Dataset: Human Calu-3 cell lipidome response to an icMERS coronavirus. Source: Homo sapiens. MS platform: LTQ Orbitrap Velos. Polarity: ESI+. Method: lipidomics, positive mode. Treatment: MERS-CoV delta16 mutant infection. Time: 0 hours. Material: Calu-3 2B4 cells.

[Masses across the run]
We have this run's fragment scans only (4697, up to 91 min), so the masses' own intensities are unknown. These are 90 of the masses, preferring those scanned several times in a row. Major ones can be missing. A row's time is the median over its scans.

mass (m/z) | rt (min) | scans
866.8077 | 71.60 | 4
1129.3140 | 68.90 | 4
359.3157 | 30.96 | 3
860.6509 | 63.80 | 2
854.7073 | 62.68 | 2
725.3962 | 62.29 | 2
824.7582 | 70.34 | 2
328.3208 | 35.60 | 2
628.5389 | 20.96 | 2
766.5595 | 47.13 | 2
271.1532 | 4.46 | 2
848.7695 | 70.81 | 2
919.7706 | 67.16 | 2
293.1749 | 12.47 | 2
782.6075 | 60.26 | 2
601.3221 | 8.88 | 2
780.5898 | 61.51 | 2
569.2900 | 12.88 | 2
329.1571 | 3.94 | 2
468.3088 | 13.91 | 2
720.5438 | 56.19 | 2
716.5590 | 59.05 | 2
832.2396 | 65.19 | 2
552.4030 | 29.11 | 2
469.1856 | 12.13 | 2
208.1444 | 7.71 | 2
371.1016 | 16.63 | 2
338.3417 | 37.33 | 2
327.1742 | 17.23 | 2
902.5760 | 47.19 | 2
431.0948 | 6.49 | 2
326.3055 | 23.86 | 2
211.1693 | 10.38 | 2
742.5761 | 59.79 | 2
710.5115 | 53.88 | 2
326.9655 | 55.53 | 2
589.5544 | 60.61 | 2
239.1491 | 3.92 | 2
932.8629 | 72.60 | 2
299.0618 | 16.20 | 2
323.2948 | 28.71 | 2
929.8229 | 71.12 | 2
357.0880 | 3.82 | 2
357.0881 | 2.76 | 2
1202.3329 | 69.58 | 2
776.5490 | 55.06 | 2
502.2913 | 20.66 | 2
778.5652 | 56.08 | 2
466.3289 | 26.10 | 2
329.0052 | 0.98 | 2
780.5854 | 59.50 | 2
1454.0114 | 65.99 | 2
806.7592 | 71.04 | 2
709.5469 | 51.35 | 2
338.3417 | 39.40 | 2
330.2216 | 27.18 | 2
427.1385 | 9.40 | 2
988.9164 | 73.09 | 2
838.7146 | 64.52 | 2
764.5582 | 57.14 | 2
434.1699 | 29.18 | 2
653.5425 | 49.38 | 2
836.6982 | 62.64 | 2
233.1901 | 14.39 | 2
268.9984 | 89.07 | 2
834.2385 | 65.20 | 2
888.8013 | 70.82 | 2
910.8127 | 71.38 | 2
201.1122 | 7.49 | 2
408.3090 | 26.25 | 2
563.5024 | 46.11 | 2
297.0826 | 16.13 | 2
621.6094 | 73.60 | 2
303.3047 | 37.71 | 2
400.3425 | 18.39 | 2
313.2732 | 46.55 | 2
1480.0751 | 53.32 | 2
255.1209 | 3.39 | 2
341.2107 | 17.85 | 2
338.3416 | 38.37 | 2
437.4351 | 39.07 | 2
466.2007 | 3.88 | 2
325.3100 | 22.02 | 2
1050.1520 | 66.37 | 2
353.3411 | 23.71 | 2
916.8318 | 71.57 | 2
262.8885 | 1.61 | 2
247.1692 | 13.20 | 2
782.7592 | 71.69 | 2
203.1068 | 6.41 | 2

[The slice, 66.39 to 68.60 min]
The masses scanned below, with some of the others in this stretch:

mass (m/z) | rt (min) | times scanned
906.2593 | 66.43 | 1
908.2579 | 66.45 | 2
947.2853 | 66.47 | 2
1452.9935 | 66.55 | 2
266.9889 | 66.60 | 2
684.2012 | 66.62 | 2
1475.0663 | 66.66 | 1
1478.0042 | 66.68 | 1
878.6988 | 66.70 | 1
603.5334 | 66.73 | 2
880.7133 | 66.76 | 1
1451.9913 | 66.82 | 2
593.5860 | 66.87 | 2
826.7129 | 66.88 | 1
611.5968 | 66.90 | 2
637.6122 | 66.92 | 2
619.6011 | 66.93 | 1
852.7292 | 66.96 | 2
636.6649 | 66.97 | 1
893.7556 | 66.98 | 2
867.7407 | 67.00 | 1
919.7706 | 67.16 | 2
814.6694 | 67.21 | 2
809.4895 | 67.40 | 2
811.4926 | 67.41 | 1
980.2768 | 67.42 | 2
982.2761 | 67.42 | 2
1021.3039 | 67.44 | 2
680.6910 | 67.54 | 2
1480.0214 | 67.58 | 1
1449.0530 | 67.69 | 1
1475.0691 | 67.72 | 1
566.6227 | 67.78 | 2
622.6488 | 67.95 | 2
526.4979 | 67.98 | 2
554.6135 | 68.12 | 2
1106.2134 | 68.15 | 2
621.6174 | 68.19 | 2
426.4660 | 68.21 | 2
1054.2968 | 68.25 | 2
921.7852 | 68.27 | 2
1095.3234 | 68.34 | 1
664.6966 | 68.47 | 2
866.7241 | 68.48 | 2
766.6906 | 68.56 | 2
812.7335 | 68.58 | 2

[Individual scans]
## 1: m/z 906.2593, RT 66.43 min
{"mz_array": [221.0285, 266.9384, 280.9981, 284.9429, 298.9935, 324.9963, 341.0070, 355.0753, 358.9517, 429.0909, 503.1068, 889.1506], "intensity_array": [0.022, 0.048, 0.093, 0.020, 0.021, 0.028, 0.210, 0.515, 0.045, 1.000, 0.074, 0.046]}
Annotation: Reads as siloxane background ion. This scan alone may not settle the call. Confidence 0.93.

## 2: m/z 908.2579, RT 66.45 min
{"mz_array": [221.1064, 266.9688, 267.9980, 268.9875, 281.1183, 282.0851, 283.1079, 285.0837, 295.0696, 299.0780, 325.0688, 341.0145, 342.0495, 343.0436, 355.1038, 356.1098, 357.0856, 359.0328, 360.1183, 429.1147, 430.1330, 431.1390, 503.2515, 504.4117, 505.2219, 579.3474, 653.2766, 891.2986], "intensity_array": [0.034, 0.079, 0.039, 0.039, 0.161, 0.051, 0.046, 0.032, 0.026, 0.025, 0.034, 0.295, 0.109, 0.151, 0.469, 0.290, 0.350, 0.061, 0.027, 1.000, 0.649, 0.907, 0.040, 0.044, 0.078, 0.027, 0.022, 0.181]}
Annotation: Reads as siloxane background ion. This scan alone may not settle the call. Confidence 0.93.

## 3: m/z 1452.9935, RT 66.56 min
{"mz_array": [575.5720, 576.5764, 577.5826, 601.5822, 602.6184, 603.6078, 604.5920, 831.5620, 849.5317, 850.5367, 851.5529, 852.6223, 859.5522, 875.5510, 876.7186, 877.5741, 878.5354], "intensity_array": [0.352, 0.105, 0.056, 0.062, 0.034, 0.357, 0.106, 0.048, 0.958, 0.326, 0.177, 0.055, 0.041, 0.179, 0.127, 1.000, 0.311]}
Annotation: Tentative composition C79H146NaO17P2+. What was isolated is the M+1 isotope of that ion.

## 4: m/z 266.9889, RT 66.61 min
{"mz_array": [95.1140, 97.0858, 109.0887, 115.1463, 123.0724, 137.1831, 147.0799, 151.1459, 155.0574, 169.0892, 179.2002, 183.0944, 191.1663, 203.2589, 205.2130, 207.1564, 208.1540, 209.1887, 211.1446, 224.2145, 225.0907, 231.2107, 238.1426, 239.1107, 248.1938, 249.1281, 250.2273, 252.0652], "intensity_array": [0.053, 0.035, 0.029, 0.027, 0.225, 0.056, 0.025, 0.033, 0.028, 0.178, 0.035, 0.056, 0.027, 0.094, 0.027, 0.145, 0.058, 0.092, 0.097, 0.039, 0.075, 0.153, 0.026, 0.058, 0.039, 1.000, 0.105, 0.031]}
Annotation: Reads as inorganic or metal-containing ion. This scan alone may not settle the call. Confidence 0.78.

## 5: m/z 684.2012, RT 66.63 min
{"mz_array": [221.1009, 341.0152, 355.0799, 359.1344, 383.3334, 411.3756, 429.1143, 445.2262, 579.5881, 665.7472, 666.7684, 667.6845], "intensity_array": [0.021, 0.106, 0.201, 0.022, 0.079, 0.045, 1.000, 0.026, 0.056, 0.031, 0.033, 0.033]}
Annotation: Reads as siloxane background ion. This scan alone may not settle the call. Confidence 0.93.

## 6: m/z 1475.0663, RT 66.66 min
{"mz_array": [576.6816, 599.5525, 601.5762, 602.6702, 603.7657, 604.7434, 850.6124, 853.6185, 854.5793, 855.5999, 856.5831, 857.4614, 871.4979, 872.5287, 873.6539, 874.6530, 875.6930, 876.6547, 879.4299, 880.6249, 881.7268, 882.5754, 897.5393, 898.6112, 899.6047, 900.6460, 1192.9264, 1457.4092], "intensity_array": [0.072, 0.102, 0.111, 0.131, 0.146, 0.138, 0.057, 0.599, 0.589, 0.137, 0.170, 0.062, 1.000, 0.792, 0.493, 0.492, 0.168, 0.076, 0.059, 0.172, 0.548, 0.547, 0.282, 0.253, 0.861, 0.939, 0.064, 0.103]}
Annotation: Tentative composition C81H152NO17P2+. What was isolated is the M+2 isotope of that ion.

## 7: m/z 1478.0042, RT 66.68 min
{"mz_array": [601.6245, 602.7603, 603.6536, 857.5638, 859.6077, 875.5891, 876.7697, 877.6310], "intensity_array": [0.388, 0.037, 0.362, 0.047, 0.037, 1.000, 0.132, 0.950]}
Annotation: Tentative composition C81H148NaO17P2+. This scan alone may not settle the call. Some main peaks are unassigned, so the spectrum may be mixed.

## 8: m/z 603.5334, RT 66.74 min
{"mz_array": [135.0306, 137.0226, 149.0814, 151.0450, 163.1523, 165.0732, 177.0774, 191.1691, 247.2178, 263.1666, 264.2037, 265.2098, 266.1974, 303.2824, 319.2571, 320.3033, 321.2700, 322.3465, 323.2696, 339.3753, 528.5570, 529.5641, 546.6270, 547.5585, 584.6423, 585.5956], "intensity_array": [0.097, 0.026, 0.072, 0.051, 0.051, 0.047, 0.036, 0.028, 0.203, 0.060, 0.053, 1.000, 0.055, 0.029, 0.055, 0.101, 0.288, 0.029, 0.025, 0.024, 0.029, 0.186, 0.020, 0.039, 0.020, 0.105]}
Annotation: Composition C39H71O4+; not identified further. This scan alone may not settle the call.

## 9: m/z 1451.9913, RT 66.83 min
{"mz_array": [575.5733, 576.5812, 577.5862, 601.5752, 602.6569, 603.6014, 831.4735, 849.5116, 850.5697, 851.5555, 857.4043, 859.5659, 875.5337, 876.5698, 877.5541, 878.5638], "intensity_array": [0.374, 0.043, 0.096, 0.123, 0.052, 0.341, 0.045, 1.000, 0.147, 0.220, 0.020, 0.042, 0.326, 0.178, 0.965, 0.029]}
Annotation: Tentative composition C79H146NaO17P2+. This scan alone may not settle the call. Some main peaks are unassigned, so the spectrum may be mixed.

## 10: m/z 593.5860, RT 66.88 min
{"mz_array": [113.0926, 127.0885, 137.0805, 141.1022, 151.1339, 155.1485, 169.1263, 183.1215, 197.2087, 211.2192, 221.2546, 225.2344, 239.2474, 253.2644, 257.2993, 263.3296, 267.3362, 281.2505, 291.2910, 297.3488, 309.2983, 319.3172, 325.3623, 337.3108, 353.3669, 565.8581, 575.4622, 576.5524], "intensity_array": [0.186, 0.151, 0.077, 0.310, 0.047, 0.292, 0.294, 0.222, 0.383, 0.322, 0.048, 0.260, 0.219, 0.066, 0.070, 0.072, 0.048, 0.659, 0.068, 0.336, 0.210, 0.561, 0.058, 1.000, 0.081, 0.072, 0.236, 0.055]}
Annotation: Tentative composition C39H77O3+. This scan alone may not settle the call. Some main peaks are unassigned, so the spectrum may be mixed.

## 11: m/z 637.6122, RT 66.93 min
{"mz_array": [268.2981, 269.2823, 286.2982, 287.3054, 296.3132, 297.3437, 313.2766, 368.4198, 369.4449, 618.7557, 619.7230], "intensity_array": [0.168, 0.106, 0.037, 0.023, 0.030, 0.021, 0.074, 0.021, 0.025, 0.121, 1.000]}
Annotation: Reads as inorganic or metal-containing ion. This scan alone may not settle the call. Confidence 0.78.

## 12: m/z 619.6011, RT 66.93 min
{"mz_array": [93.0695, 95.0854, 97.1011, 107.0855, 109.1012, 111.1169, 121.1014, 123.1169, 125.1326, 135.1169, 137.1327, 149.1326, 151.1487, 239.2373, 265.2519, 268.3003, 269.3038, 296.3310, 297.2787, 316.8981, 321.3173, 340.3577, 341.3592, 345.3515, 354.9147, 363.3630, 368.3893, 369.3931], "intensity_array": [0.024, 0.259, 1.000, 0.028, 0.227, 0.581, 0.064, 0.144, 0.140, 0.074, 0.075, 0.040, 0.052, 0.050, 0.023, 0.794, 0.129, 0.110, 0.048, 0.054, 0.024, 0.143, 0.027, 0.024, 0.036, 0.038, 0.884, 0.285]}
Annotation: Small ions: 151.1487 C11H19+, 137.1327 C10H17+, 135.1169 C10H15+, 125.1326 C9H17+, 123.1169 C9H15+, 121.1014 C9H13+, 111.1169 C8H15+, 109.1012 C8H13+, 97.1011 C7H13+, 95.0854 C7H11+.

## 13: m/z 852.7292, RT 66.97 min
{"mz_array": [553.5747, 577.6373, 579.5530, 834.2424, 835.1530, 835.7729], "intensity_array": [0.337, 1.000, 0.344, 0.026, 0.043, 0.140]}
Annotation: Composition C51H98NO8+; not identified further. This scan alone may not settle the call.

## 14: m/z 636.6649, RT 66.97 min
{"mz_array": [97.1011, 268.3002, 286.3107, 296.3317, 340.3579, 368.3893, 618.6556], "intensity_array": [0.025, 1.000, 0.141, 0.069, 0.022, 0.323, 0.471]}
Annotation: [M+H]+ of C42H85NO2; a weak lead is N-[(2S,3R)-3-hydroxyoctadecan-2-yl]tetracosanamide, CCCCCCCCCCCCCCCCCCCCCCCC(=O)NC(C)C(O)CCCCCCCCCCCCCCC or something close to it. Confidence 0.53.
Fragment ions: m/z 268.3002 C18H38N+ | m/z 286.3107 C18H40NO+ | m/z 296.3317 C20H42N+ | m/z 368.3893 C24H50NO+ | m/z 618.6556 C42H84NO+ loss of H2O

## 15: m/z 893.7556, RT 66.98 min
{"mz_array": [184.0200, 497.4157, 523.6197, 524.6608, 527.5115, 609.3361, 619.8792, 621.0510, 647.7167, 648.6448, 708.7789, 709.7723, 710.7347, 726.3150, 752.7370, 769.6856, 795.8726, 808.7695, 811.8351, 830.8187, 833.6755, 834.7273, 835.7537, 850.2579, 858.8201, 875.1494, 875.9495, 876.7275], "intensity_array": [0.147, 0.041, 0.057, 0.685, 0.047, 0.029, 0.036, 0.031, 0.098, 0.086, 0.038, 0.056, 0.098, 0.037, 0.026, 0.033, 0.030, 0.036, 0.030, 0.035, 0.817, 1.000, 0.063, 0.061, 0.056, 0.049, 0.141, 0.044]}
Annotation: Composition C53H101N2O8+; not identified further. Another ion of the same compound would help confirm this. Confidence 0.94.
Fragment ions: m/z 647.7167 C44H91N2+ | m/z 833.6755 C50H91NO8+• | m/z 834.7273 C52H98O7+• | m/z 835.7537 C51H99N2O6+ loss of C2H2O2 | m/z 876.7275 C53H98NO8+ loss of NH3

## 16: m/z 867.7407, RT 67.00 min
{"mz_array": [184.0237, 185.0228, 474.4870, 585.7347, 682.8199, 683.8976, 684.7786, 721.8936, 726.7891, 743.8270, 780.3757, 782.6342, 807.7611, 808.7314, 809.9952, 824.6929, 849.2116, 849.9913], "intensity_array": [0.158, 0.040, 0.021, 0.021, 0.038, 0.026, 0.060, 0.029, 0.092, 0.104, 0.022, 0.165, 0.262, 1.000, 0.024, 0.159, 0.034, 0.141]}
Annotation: Tentative composition C51H99N2O8+. Another ion of the same compound would help confirm this.

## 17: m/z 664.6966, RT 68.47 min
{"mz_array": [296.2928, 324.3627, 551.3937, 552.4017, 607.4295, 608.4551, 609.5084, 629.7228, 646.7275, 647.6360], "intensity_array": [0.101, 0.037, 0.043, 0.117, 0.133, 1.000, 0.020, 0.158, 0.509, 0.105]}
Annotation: Tentative composition C44H90NO2+. This scan alone may not settle the call. Some main peaks are unassigned, so the spectrum may be mixed.

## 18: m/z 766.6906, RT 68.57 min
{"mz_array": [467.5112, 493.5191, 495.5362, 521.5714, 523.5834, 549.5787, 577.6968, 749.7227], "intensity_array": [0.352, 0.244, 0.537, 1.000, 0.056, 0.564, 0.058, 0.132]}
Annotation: Composition C47H92NO6+; not identified further. This scan alone may not settle the call.

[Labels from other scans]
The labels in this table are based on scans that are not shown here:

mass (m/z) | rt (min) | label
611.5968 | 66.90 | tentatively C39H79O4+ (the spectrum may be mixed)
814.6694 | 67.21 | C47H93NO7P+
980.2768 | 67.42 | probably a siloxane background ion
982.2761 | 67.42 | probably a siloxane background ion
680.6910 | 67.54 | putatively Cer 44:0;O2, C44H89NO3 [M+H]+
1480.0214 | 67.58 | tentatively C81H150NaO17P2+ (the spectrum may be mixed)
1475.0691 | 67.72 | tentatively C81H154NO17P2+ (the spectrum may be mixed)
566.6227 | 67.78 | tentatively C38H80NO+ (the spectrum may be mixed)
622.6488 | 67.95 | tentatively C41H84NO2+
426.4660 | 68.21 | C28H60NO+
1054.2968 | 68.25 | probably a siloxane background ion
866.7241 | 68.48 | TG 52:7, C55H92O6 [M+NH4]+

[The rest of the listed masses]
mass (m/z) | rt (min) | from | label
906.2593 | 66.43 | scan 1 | probably a siloxane background ion
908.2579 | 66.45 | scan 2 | probably a siloxane background ion
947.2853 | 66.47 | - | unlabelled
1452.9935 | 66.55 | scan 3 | perhaps an isotope peak of C79H146NaO17P2+
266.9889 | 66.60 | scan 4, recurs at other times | probably an inorganic or metal-containing ion (perhaps background, or a peak's tail)
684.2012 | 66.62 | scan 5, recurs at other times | probably a siloxane background ion (perhaps background, or a peak's tail)
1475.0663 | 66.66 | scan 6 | perhaps an isotope peak of C81H152NO17P2+
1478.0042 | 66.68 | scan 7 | tentatively C81H148NaO17P2+ (the spectrum may be mixed)
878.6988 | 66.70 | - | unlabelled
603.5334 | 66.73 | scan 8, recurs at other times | probably C39H71O4+ (perhaps background, or a peak's tail)
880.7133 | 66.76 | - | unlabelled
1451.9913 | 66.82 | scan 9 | tentatively C79H146NaO17P2+ (the spectrum may be mixed)
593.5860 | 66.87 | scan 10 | tentatively C39H77O3+ (the spectrum may be mixed)
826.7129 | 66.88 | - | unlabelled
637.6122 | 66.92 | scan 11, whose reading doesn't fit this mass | unlabelled
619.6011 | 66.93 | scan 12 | unlabelled
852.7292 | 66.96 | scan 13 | probably C51H98NO8+
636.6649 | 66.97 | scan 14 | tentatively N-[(2S,3R)-3-hydroxyoctadecan-2-yl]tetracosanamide or an isomer, C42H85NO2 [M+H]+
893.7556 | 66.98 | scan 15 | probably C53H101N2O8+
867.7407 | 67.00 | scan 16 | tentatively C51H99N2O8+
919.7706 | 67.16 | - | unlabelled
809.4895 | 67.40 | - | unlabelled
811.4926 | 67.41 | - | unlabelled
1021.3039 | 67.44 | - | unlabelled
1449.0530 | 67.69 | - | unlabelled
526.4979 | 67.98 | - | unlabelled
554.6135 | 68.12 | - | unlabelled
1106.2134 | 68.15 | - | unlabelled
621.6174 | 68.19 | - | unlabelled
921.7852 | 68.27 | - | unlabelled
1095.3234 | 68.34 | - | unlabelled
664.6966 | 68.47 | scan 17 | tentatively C44H90NO2+ (the spectrum may be mixed)
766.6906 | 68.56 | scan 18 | probably C47H92NO6+
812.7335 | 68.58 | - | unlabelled